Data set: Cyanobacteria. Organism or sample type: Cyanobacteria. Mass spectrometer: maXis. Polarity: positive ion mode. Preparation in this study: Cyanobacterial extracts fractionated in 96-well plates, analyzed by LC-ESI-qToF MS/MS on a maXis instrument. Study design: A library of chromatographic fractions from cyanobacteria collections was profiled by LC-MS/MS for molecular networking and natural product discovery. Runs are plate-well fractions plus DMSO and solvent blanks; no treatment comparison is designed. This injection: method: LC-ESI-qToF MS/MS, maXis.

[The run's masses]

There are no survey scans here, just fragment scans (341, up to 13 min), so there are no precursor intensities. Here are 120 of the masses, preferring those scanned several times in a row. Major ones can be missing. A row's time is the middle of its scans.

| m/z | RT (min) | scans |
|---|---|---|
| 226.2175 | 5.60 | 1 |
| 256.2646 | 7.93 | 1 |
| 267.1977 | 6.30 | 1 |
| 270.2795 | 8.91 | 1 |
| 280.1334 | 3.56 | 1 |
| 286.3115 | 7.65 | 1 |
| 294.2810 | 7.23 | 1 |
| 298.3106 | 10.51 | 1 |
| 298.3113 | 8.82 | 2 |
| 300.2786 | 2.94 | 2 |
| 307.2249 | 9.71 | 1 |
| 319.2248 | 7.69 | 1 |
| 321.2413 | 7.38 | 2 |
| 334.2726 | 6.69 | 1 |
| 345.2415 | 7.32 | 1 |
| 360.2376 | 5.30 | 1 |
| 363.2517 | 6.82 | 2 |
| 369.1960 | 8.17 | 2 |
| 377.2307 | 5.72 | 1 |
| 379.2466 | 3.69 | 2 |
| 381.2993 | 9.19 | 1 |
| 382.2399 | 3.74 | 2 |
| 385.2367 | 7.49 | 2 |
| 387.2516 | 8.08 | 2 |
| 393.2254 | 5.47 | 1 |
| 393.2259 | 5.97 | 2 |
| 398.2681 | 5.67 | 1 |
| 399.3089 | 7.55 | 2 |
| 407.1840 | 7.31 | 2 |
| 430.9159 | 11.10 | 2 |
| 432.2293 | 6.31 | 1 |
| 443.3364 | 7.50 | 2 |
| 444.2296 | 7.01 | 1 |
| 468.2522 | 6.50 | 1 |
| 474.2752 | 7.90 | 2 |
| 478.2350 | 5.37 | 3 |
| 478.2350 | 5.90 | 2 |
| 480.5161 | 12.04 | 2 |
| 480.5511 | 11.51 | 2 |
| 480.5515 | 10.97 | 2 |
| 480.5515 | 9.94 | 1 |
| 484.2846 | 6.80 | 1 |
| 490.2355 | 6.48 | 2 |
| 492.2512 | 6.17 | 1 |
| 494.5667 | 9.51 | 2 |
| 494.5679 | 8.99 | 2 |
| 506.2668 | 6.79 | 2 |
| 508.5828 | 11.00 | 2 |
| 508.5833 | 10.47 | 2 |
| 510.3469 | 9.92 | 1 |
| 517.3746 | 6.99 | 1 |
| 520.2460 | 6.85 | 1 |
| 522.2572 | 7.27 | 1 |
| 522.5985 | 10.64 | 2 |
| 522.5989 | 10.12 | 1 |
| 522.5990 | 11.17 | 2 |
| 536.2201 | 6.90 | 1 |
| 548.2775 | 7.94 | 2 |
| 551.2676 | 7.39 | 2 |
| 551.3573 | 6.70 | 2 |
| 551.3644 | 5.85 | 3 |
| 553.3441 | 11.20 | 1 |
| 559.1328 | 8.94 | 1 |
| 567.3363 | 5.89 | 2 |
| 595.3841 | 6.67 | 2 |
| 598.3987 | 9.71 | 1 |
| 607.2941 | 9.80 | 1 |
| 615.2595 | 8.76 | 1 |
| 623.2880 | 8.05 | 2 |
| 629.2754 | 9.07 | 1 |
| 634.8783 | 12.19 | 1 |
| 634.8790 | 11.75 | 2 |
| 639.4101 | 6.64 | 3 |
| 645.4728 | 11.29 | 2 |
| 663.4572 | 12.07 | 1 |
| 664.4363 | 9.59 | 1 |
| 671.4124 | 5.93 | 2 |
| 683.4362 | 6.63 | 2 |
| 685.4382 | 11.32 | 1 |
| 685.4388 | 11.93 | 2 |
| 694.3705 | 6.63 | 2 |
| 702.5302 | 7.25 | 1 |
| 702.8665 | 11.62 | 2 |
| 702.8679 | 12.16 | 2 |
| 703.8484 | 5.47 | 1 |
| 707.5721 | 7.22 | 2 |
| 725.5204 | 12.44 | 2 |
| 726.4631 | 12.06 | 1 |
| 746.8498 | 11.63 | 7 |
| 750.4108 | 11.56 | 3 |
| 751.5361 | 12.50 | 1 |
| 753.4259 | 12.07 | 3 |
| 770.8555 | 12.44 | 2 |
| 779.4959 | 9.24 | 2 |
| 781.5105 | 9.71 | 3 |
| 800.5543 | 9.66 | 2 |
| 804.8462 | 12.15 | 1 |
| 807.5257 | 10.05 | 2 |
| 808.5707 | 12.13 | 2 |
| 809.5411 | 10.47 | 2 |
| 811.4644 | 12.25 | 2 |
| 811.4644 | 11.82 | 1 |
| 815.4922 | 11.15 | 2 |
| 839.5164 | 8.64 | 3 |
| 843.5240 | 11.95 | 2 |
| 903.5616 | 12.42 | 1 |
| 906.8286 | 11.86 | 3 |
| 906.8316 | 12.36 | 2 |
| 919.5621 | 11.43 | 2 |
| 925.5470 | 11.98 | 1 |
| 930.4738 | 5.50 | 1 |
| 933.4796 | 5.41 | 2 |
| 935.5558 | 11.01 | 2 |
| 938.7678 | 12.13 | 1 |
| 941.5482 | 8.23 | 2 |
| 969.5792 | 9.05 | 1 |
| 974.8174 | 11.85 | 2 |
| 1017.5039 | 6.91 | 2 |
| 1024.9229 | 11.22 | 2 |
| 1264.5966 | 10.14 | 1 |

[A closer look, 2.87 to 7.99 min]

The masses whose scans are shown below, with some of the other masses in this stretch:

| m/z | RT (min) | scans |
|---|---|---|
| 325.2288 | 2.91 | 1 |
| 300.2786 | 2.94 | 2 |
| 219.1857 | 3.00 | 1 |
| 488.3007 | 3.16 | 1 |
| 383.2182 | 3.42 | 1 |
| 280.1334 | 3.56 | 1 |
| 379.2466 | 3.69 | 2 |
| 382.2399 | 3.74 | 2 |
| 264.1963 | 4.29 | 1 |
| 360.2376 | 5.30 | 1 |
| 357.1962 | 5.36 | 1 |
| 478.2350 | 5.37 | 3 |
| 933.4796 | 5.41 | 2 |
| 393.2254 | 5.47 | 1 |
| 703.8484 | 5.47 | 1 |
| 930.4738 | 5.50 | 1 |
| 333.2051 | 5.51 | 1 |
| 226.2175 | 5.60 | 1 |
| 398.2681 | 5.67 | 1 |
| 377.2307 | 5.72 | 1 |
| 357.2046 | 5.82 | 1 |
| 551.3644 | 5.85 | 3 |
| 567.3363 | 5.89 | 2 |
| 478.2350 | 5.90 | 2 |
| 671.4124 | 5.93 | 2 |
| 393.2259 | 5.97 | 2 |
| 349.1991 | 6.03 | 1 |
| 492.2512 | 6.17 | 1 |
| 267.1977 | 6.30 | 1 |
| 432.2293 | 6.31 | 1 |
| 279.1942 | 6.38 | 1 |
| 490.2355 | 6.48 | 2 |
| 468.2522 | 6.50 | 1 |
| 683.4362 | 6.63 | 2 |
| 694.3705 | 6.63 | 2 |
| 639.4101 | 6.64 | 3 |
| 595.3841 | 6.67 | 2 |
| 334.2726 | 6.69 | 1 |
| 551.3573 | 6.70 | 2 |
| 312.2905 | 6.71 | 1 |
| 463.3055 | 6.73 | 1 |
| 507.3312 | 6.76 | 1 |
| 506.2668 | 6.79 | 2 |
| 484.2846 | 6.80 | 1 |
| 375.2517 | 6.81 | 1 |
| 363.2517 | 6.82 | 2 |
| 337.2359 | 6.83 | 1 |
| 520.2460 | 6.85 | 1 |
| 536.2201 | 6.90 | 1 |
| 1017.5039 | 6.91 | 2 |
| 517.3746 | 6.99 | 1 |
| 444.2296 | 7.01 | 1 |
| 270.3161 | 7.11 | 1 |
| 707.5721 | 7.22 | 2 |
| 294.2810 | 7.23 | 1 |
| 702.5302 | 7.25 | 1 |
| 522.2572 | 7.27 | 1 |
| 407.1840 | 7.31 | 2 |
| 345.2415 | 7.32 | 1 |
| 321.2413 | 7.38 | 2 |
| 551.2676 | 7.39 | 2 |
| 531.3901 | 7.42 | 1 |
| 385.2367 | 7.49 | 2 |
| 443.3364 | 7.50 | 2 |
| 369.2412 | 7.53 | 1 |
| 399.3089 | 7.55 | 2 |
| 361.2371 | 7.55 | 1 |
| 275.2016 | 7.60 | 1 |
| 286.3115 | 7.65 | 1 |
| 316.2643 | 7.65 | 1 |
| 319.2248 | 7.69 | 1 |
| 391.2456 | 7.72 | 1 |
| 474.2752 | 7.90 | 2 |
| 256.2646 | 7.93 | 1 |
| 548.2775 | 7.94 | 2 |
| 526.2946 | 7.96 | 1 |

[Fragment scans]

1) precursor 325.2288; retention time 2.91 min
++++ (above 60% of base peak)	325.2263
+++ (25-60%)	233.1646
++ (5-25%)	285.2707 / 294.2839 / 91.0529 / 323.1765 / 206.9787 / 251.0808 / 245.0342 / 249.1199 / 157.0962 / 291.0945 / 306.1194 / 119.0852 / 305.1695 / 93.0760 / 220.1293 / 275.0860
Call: [M]+ of C21H29N2O; best candidate, uncertain: Denatonium, CC[N+](CC)(CC(=O)Nc1c(C)cccc1C)Cc1ccccc1.

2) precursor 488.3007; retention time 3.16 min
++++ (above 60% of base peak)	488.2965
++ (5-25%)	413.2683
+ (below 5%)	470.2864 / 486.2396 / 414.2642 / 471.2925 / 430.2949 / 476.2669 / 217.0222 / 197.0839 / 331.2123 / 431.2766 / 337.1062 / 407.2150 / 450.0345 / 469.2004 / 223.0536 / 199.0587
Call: Best ion formula, uncertain: C26H43NNaO6+. This scan alone may not settle the call. Estimated probability 0.87.
Peak assignments:
488.2965 C26H43NNaO6+ precursor
470.2864 C26H41NNaO5+ loss of H2O

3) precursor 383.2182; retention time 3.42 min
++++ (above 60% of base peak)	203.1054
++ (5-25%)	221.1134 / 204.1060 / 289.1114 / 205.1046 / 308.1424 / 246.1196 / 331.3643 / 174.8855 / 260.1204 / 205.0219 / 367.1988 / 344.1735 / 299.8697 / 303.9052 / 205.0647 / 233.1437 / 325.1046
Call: Best ion formula, uncertain: C22H32NaO4+. This scan alone may not settle the call. Estimated probability 0.87.
Peak assignments:
221.1134 C11H18NaO3+ loss of C11H14O

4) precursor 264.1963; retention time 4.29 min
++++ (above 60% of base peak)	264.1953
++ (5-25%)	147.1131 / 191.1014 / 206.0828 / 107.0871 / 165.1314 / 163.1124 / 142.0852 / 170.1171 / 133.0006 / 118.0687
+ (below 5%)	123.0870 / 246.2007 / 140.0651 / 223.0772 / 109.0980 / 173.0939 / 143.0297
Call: Best ion formula, uncertain: C16H26NO2+.

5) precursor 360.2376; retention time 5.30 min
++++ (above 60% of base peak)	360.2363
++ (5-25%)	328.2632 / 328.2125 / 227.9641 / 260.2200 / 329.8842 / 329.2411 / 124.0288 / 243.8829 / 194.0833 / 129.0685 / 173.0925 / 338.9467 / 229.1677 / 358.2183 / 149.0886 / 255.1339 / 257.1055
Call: Best ion formula, uncertain: C22H34NOS+. This scan alone may not settle the call.

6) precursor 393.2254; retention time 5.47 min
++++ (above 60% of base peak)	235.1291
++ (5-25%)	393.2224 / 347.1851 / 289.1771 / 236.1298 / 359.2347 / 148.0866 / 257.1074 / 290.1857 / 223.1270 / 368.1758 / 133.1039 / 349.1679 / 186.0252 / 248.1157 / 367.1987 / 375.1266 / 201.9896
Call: Best ion formula, uncertain: C20H34NaO6+. This scan alone may not settle the call. Estimated probability 0.79.
Peak assignments:
393.2224 C20H34NaO6+ precursor
347.1851 C18H28NaO5+ loss of C2H6O
235.1291 C12H20NaO3+ loss of C8H14O3

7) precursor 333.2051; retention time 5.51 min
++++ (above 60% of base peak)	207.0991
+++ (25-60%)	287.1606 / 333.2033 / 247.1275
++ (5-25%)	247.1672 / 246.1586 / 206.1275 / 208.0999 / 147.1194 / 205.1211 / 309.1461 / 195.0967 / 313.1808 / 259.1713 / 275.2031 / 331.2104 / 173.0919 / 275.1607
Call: Best ion formula, uncertain: C20H29O4+. Estimated probability 0.57.
Peak assignments:
333.2033 C20H29O4+ precursor
287.1606 C18H23O3+ loss of C2H6O
275.2031 C18H27O2+ loss of C2H2O2
259.1713 C17H23O2+ loss of C3H6O2
247.1672 C16H23O2+ loss of C4H6O2
207.0991 C12H15O3+ loss of C8H14O
205.1211 C13H17O2+ loss of C7H12O2
Structure candidates for C20H28O4 [M+H]+, most likely first:
Cannabichromanon, CCCCCc1cc(O)c2c(c1)OC(C)(C)C(CCC(C)=O)C2=O, p=0.38
something else, p=0.62

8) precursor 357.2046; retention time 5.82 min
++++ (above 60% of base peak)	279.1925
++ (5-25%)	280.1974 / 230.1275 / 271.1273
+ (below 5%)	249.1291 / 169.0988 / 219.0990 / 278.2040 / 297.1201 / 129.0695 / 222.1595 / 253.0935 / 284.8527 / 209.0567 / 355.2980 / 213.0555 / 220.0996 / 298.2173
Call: Best ion formula, uncertain: C20H30NaO4+. This scan alone may not settle the call.

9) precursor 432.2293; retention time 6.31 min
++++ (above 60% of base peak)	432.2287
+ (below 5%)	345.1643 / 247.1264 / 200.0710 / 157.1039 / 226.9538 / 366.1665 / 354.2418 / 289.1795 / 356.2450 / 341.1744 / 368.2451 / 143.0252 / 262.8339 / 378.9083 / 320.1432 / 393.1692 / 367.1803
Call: Best ion formula, uncertain: C23H36ClNNaO3+. This ion alone may not settle the call.

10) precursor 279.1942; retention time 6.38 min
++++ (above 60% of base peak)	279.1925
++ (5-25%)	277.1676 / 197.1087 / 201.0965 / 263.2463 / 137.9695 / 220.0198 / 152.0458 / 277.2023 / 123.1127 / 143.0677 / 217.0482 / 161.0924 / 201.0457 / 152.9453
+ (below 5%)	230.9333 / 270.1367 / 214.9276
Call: Best ion formula, uncertain: C17H27O3+. This scan alone may not settle the call.

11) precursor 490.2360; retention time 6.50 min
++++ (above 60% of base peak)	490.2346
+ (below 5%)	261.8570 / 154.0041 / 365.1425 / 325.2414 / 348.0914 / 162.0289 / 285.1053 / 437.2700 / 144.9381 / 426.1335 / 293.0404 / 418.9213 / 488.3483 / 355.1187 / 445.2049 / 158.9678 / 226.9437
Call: Best ion formula, uncertain: C25H38ClNNaO5+. This ion alone may not settle the call.

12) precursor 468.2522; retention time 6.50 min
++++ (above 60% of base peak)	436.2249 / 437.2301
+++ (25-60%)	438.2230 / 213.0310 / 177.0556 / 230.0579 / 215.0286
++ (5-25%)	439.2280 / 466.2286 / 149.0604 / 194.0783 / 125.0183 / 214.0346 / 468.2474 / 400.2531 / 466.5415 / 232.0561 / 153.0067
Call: Tentatively Malyngamide T, CCCCCCCC(CC=CCCC(=O)NCC(=CCl)Cc1cc(OC)cc(=O)o1)OC or a related isomer (C25H38ClNO5, [M+H]+). Estimated probability 0.51.
Peak assignments:
468.2474 C25H39ClNO5+ precursor
436.2249 C24H35ClNO4+ loss of CH4O
177.0556 C10H9O3+
149.0604 C9H9O2+
Structure candidates for C25H38ClNO5 [M+H]+, most likely first:
Malyngamide T, CCCCCCCC(CC=CCCC(=O)NCC(=CCl)Cc1cc(OC)cc(=O)o1)OC, p=0.34
something else, p=0.66

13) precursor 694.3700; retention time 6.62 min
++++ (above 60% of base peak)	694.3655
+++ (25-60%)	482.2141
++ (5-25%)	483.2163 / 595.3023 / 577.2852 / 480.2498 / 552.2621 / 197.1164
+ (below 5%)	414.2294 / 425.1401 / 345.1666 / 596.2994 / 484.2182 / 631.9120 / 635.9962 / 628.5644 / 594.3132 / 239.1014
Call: Tentatively palmyramide A, CCCC1OC(=O)C(C(C)C)N=C(O)C(C(C)C)N(C)C(=O)C2CCCN2C(=O)C(Cc2ccccc2)OC(=O)C(C)OC(=O)C1(C)C or a related isomer (C36H53N3O9, [M+Na]+). This scan alone may not settle the call. Estimated probability 0.61.
Structure candidates for C36H53N3O9 [M+Na]+, most likely first:
palmyramide A, CCCC1OC(=O)C(C(C)C)N=C(O)C(C(C)C)N(C)C(=O)C2CCCN2C(=O)C(Cc2ccccc2)OC(=O)C(C)OC(=O)C1(C)C, p=0.29
something else, p=0.71

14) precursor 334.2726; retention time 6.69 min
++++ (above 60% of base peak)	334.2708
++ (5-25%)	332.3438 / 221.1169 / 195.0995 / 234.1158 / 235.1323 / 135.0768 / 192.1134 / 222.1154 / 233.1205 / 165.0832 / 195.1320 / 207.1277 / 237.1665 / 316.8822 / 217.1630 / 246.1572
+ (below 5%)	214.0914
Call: Best ion formula, uncertain: C19H37NNaO2+. This ion alone may not settle the call.

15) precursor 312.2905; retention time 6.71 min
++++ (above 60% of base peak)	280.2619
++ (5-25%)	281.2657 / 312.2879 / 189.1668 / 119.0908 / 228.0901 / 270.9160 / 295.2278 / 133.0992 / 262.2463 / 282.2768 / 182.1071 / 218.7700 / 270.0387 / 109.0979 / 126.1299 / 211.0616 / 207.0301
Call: Best ion formula, uncertain: C19H38NO2+. Estimated probability 0.68.
Peak assignments:
312.2879 C19H38NO2+ precursor
282.2768 C18H36NO+ loss of CH2O
280.2619 C18H34NO+ loss of CH4O
133.0992 C10H13+
Structure candidates for C19H37NO2 [M+H]+, most likely first:
methyl 8-(3-octylaziridin-2-yl)octanoate, CCCCCCCCC1NC1CCCCCCCC(=O)OC, p=0.11
7-methoxy-N-(2-methylpropyl)tetradec-4-enamide, CCCCCCCC(CC=CCCC(=O)NCC(C)C)OC, p=0.03
something else, p=0.86

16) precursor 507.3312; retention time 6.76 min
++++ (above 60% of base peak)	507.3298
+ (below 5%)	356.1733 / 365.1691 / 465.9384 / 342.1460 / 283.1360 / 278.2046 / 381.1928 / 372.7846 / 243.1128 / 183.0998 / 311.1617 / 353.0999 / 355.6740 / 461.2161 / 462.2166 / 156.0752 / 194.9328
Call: Best ion formula, uncertain: C27H48NaO7+. This ion alone may not settle the call.

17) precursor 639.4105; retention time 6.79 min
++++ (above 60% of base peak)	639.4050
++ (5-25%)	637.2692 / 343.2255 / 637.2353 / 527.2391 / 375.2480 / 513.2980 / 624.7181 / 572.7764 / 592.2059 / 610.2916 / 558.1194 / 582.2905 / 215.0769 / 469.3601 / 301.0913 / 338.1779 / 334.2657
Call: Best ion formula, uncertain: C33H60NaO10+. This ion alone may not settle the call.

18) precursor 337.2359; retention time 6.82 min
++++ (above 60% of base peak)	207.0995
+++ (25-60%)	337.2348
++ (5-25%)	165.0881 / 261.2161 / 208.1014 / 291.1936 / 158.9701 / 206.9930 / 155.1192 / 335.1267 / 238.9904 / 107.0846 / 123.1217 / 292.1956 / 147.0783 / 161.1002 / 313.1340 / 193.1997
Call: Ion C18H34NaO4+, likely [M+Na]+ of C18H34O4; structure open. This scan alone may not settle the call. Estimated probability 0.83.
Peak assignments:
337.2348 C18H34NaO4+ precursor
291.1936 C16H28NaO3+ loss of C2H6O
261.2161 C16H30NaO+ loss of C2H4O3
207.0995 C10H16NaO3+ loss of C8H18O
165.0881 C8H14NaO2+ loss of C10H20O2
147.0783 C8H12NaO+ loss of C10H22O3

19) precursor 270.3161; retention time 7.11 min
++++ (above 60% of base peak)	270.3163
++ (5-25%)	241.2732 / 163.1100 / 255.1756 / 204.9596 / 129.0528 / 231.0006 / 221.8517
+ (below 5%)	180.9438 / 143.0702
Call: Best ion formula, uncertain: C18H40N+.

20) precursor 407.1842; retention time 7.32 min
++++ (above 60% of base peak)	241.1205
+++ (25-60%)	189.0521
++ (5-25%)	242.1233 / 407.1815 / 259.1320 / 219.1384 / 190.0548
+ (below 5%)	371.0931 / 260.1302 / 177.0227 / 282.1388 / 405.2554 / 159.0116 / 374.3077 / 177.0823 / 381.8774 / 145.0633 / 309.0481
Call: Ion C23H28NaO5+, likely [M+Na]+ of C23H28O5; structure open. Estimated probability 0.77.
Peak assignments:
407.1815 C23H28NaO5+ precursor
219.1384 C14H19O2+ loss of C9H9NaO3
189.0521 C9H10NaO3+

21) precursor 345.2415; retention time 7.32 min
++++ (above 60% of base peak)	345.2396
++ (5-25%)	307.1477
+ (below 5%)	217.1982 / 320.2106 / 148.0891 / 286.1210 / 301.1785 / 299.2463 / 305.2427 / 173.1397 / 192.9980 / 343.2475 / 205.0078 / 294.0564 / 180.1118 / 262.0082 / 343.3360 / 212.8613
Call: Best ion formula, uncertain: C22H33O3+. This scan alone may not settle the call.

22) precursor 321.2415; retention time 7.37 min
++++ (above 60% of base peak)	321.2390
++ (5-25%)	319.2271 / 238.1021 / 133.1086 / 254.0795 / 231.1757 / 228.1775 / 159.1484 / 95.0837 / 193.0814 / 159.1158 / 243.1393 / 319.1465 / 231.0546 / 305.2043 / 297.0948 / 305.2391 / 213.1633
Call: Best ion formula, uncertain: C20H33O3+. This scan alone may not settle the call.

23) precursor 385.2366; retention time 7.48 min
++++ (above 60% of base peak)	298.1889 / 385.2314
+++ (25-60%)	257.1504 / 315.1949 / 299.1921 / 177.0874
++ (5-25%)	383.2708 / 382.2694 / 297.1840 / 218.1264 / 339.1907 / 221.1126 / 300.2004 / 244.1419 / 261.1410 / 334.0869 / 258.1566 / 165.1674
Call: Best ion formula, uncertain: C22H34NaO4+. This scan alone may not settle the call. Estimated probability 0.70.
Peak assignments:
385.2314 C22H34NaO4+ precursor
339.1907 C20H28NaO3+ loss of C2H6O
221.1126 C11H18NaO3+ loss of C11H16O
177.0874 C9H14NaO2+

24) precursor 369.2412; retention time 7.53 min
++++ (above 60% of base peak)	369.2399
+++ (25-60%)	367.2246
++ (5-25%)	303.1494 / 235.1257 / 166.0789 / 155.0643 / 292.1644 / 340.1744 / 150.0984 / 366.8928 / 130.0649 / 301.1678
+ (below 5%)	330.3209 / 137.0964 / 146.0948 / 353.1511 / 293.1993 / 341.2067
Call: Ion formula C22H34NaO3+; adduct and structure open. This scan alone may not settle the call.

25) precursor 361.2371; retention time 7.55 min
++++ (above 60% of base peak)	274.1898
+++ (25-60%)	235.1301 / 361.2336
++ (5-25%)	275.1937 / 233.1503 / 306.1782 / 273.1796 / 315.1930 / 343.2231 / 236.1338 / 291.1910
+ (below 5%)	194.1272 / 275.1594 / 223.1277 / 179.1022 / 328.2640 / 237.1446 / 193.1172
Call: Ion C20H34NaO4+, likely [M+Na]+ of C20H34O4; structure open. Estimated probability 0.75.
Peak assignments:
361.2336 C20H34NaO4+ precursor
343.2231 C20H32NaO3+ loss of H2O
315.1930 C18H28NaO3+ loss of C2H6O
291.1910 C16H28NaO3+ loss of C4H6O
275.1594 C15H24NaO3+ loss of C5H10O
273.1796 C16H26NaO2+ loss of C4H8O2
233.1503 C13H22NaO2+ loss of C7H12O2
223.1277 C11H20NaO3+ loss of C9H14O

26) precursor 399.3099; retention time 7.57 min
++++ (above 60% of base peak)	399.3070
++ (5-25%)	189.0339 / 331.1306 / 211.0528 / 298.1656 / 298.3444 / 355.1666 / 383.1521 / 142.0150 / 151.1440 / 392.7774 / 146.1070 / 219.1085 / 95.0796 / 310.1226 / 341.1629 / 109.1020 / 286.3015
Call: Best ion formula, uncertain: C21H44NaO5+. This ion alone may not settle the call.

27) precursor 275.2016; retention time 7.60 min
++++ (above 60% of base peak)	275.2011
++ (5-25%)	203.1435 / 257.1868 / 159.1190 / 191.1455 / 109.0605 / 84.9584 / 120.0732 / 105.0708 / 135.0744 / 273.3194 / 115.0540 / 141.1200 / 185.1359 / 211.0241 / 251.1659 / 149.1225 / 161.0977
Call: Best ion formula, uncertain: C18H27O2+.

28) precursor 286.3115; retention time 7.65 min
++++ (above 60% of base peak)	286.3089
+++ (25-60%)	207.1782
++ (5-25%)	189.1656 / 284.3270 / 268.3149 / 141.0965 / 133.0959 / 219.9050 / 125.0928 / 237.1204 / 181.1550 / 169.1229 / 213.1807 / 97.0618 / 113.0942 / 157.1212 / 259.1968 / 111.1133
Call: Best ion formula, uncertain: C18H40NO+. This scan alone may not settle the call.

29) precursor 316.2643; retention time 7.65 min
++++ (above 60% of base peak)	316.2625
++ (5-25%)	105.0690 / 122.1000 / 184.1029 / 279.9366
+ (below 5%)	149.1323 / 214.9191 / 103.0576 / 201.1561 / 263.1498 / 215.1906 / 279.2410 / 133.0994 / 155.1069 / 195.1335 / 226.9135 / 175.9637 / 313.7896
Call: Best ion formula, uncertain: C21H34NO+. This scan alone may not settle the call.

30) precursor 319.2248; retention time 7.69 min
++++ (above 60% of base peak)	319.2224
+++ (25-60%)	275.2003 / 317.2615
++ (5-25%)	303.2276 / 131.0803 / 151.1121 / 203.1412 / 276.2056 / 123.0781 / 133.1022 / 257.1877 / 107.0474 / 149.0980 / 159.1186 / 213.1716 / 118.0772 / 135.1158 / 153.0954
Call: Best ion formula, uncertain: C20H31O3+. This scan alone may not settle the call.

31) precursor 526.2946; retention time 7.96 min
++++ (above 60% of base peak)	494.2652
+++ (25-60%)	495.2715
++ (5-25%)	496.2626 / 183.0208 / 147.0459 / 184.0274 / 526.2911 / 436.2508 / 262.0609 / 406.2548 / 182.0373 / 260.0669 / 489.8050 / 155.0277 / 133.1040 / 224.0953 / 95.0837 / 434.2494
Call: Best ion formula, uncertain: C25H45NNaO9+. Much of the strong signal is not assigned to this ion.

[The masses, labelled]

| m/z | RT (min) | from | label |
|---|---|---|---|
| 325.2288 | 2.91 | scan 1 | tentatively Denatonium, C21H29N2O [M]+, usually a lab contaminant |
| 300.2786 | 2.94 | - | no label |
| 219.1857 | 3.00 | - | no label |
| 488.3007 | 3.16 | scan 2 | tentatively C26H43NNaO6+ |
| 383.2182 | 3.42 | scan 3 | tentatively C22H32NaO4+ |
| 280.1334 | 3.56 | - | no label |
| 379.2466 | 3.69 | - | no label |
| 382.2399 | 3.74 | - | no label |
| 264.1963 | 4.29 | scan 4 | tentatively C16H26NO2+ |
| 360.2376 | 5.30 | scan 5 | tentatively C22H34NOS+ |
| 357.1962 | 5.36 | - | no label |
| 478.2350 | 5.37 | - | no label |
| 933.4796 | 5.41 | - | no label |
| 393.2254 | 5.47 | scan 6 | tentatively C20H34NaO6+ |
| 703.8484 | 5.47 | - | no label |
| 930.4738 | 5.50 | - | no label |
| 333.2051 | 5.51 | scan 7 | tentatively C20H29O4+ |
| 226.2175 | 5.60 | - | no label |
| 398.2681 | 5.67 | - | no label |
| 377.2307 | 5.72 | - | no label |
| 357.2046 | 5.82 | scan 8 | tentatively C20H30NaO4+ |
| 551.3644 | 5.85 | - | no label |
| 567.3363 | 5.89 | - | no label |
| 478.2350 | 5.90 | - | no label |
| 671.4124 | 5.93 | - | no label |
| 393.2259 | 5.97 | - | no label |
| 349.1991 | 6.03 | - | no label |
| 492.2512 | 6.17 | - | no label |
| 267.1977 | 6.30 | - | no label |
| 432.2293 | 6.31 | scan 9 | tentatively C23H36ClNNaO3+ |
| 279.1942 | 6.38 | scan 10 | tentatively C17H27O3+ |
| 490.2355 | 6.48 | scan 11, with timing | probably [M+Na]+ of the molecule that gives 468.2522 (tentatively Malyngamide T or an isomer) |
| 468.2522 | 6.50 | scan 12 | tentatively Malyngamide T or an isomer, C25H38ClNO5 [M+H]+ |
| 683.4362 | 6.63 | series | probably an ethoxylated polymer, one of a series with steps of C2H4O |
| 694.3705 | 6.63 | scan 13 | tentatively palmyramide A or an isomer, C36H53N3O9 [M+Na]+ |
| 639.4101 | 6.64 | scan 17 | tentatively C33H60NaO10+, in a PEG-type series, so probably a contaminant |
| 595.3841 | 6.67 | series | probably an ethoxylated polymer, one of a series with steps of C2H4O |
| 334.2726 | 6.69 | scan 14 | tentatively C19H37NNaO2+ |
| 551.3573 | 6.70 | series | probably an ethoxylated polymer, one of a series with steps of C2H4O |
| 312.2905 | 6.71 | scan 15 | tentatively C19H38NO2+ |
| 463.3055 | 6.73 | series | probably an ethoxylated polymer, one of a series with steps of C2H4O |
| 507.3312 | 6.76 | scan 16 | tentatively C27H48NaO7+, in a PEG-type series, so probably a contaminant |
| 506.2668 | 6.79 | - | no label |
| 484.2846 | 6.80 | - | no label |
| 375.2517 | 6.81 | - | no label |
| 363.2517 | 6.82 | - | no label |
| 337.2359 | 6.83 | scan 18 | probably C18H34O4 [M+Na]+ |
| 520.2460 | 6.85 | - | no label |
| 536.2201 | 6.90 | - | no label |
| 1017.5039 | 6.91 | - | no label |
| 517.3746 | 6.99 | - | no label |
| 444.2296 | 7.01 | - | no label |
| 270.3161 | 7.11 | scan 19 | tentatively C18H40N+ |
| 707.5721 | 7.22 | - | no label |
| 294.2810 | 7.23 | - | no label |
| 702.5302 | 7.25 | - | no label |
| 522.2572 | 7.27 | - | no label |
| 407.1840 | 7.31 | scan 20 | probably C23H28O5 [M+Na]+ |
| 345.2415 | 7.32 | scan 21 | tentatively C22H33O3+ |
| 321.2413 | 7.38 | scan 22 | tentatively C20H33O3+ |
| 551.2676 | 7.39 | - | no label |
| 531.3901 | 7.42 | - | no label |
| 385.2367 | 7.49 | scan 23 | tentatively C22H34NaO4+ |
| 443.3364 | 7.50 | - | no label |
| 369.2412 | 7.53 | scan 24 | probably C22H34NaO3+ |
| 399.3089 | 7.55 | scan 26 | tentatively C21H44NaO5+ |
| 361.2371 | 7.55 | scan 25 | probably C20H34O4 [M+Na]+ |
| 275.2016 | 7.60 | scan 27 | tentatively C18H27O2+ |
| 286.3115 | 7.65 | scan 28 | tentatively C18H40NO+ |
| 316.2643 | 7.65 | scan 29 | tentatively C21H34NO+ |
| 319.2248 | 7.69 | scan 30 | tentatively C20H31O3+ |
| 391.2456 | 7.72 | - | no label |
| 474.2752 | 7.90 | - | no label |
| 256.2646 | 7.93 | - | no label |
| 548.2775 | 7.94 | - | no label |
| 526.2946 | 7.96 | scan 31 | tentatively C25H45NNaO9+ (the spectrum may be mixed) |

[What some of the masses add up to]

- At 6.50 min, 2 masses probably come from one molecule, tentatively Malyngamide T or an isomer (C25H38ClNO5): 468.2522 [M+H]+ and 490.2355 [M+Na]+.